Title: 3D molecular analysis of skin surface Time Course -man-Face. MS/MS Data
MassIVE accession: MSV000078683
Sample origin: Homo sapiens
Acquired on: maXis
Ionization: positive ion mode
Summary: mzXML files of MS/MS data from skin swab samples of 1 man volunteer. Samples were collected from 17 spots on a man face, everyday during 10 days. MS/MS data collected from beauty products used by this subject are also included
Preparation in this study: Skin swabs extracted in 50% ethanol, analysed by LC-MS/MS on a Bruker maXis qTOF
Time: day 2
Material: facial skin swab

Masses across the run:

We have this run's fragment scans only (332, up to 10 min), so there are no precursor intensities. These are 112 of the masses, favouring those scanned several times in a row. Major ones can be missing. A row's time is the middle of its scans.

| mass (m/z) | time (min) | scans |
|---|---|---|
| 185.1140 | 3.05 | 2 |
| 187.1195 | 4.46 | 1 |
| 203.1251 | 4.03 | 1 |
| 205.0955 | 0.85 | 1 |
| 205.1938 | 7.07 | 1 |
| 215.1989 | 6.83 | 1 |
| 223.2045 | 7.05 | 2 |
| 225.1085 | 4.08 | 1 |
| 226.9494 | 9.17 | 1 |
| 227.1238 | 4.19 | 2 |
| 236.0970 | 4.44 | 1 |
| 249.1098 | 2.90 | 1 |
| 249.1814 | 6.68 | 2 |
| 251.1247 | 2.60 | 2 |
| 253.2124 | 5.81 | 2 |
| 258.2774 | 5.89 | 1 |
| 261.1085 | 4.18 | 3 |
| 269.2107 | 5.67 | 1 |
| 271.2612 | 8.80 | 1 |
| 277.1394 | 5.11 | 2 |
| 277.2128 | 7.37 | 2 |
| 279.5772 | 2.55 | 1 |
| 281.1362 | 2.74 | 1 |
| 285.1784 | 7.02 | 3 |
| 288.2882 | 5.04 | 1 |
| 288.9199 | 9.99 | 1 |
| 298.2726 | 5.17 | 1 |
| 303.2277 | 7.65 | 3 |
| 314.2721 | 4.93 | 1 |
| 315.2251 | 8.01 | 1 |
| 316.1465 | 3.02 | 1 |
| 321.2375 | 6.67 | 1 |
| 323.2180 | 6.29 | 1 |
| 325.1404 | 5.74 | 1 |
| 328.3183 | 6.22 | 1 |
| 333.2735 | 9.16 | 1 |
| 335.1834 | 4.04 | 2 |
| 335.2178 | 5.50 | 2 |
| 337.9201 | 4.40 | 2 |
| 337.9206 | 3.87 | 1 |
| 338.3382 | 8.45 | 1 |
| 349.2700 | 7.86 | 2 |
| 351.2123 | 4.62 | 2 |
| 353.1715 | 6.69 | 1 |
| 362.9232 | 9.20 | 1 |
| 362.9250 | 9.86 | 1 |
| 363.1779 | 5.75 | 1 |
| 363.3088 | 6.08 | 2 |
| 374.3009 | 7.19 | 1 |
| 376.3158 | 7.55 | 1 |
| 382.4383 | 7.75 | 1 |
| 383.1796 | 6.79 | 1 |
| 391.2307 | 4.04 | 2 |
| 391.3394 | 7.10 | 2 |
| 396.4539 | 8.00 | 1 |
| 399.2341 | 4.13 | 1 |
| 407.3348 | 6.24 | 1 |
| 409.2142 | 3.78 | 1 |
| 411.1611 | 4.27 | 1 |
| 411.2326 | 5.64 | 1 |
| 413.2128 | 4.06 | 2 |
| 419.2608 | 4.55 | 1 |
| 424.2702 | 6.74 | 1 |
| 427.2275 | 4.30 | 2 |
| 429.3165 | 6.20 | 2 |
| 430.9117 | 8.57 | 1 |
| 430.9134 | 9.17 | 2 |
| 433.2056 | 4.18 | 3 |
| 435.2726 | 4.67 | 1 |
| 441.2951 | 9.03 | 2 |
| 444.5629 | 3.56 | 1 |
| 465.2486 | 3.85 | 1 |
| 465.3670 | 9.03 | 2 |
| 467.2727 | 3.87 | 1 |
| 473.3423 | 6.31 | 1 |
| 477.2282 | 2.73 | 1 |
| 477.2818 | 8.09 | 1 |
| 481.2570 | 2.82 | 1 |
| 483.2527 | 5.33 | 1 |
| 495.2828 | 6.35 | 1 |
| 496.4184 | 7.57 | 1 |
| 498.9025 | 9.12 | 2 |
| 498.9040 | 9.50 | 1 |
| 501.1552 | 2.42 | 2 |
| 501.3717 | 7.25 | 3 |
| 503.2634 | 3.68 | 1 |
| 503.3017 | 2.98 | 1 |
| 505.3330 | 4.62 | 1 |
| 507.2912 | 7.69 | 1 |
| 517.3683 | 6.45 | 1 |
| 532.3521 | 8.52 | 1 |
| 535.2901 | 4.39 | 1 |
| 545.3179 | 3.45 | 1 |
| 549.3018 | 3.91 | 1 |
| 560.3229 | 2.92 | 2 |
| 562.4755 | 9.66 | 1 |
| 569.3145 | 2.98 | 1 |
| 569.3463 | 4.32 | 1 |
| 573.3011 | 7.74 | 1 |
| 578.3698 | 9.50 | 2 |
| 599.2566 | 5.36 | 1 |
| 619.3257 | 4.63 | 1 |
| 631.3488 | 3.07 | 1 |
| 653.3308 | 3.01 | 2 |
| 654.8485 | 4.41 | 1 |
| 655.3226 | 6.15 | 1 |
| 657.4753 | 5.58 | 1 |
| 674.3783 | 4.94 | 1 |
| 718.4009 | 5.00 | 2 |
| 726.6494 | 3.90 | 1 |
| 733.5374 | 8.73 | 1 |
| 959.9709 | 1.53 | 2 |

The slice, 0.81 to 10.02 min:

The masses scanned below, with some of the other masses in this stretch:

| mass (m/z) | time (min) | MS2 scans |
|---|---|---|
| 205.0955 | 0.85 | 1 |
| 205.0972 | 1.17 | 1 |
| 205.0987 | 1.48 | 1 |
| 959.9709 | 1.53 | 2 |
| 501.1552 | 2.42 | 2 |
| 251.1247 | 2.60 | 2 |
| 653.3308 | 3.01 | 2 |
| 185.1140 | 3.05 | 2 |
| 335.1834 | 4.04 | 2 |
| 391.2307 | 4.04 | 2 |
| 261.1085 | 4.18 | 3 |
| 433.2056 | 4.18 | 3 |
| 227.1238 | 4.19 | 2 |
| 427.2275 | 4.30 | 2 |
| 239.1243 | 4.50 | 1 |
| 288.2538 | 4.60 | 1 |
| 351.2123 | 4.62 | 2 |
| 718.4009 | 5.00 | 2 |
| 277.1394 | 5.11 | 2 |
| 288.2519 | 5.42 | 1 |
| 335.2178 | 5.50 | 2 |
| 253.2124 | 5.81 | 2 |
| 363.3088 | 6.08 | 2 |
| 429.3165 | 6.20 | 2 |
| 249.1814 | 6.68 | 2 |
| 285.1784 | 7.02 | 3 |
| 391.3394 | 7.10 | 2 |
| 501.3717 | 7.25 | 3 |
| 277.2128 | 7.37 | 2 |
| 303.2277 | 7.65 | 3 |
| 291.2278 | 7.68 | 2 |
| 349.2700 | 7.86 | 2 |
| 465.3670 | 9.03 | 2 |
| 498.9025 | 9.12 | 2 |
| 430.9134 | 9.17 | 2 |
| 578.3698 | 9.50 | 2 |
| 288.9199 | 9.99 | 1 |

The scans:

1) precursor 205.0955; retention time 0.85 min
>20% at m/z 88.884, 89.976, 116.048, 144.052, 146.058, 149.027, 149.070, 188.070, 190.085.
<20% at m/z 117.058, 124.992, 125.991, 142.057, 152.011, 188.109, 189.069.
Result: Ion formula probably C11H13N2O2+.

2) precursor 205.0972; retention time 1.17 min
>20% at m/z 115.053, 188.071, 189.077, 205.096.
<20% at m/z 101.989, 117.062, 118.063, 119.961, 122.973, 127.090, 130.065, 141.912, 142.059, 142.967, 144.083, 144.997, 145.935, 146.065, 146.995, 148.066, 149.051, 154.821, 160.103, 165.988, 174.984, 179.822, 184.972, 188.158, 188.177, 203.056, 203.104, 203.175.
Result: Composition C11H13N2O2+; not identified further.

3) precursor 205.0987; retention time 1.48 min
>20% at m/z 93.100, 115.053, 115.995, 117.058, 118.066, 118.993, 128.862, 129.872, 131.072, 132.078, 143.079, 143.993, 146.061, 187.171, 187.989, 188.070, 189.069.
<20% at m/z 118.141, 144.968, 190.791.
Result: Ion C11H13N2O2+, likely [M+H]+ of C11H12N2O2; structure open. Some main peaks are unassigned, so the spectrum may be mixed.

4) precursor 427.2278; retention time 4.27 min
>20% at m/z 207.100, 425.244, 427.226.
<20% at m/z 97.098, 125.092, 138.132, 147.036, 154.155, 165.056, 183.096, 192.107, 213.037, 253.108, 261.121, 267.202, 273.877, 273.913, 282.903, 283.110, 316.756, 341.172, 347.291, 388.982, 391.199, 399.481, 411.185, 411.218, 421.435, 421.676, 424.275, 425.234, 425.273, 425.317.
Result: Ion formula probably C21H34F2NaO5+. Another ion of the same compound would help confirm this. Some main peaks are unassigned, so the spectrum may be mixed.

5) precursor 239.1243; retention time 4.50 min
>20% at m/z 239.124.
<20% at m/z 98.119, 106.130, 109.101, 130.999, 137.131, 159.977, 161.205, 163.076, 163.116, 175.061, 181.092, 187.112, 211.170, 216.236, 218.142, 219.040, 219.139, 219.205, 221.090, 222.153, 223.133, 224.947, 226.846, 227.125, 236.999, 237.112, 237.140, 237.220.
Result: Ion formula probably C11H20NaO4+. Another ion of the same compound would help confirm this.

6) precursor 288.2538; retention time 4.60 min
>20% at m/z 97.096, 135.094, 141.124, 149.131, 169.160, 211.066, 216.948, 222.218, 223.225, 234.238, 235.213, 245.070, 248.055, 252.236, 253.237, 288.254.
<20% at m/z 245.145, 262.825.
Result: Ion formula probably C16H34NO3+. A better scan would help confirm this.

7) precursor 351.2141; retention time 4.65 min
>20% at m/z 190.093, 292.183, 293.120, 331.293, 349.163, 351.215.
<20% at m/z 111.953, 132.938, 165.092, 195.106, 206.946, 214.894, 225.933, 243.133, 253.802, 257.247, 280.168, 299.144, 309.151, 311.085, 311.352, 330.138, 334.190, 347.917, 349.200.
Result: Ion formula probably C18H32NaO5+. The call may need more than this one scan. Some main peaks are unassigned, so the spectrum may be mixed.

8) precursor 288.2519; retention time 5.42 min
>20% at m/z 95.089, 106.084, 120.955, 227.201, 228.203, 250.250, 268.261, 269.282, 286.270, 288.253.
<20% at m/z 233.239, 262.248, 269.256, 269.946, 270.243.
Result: Ion formula probably C16H34NO3+. Some main peaks are unassigned, so the spectrum may be mixed.

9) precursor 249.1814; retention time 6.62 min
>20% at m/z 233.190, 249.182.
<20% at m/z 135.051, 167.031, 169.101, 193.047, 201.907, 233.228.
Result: Ion formula probably C14H26NaO2+. Another ion of the same compound would help confirm this.

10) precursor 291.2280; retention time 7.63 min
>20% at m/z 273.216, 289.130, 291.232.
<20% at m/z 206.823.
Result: Ion formula probably C17H32NaO2+. Another ion of the same compound would help confirm this.

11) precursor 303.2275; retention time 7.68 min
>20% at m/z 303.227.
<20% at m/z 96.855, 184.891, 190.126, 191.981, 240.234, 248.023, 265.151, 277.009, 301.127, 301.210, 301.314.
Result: Ion formula probably C18H32NaO2+. Another ion of the same compound would help confirm this.

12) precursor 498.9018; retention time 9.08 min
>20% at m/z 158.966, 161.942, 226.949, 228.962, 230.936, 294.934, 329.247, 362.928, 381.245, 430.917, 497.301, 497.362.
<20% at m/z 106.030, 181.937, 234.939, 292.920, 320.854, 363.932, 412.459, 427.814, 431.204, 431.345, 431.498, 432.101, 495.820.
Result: Likely salt cluster ion. (p = 0.65)

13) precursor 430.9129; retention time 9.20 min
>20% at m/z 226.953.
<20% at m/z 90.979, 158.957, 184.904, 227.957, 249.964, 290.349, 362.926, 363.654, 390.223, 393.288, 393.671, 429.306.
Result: Likely salt cluster ion. (p = 0.80)

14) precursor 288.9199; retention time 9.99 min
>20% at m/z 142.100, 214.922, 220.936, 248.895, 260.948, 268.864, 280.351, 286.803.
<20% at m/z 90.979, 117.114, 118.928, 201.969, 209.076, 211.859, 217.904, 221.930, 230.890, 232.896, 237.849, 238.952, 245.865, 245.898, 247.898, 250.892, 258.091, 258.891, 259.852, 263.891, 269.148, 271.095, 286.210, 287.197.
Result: Likely inorganic or metal-containing ion. (p = 0.65)

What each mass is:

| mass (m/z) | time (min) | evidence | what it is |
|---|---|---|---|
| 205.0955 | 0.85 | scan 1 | tentatively C11H13N2O2+ |
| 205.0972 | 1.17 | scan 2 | probably C11H13N2O2+ |
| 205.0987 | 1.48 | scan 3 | probably C11H12N2O2 [M+H]+ (the spectrum may be mixed) |
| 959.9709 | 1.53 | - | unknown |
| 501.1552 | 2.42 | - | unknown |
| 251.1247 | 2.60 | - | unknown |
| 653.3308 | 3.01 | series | probably an ethoxylated polymer, in a series 44.026 Da apart in neutral mass |
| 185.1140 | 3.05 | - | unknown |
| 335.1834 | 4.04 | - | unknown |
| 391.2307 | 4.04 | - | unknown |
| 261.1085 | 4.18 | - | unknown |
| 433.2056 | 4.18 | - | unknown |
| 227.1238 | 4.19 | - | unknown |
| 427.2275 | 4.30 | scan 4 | tentatively C21H34F2NaO5+ (the spectrum may be mixed) |
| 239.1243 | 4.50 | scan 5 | tentatively C11H20NaO4+ |
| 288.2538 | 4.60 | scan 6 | tentatively C16H34NO3+ |
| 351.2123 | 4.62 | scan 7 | tentatively C18H32NaO5+ (the spectrum may be mixed) |
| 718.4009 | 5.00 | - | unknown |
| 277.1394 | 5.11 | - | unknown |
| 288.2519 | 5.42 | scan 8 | tentatively C16H34NO3+ (the spectrum may be mixed) |
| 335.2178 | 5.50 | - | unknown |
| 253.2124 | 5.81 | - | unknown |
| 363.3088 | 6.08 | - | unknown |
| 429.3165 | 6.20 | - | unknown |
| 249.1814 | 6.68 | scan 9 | tentatively C14H26NaO2+ |
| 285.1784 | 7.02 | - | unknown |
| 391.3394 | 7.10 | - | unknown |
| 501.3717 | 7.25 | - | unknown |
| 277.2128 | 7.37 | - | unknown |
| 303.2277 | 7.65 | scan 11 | tentatively C18H32NaO2+ |
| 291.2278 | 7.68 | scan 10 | tentatively C17H32NaO2+ |
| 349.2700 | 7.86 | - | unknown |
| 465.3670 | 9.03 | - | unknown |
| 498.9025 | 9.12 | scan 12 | probably a salt cluster ion |
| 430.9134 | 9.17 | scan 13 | probably a salt cluster ion |
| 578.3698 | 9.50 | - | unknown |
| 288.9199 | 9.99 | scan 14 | probably an inorganic or metal-containing ion |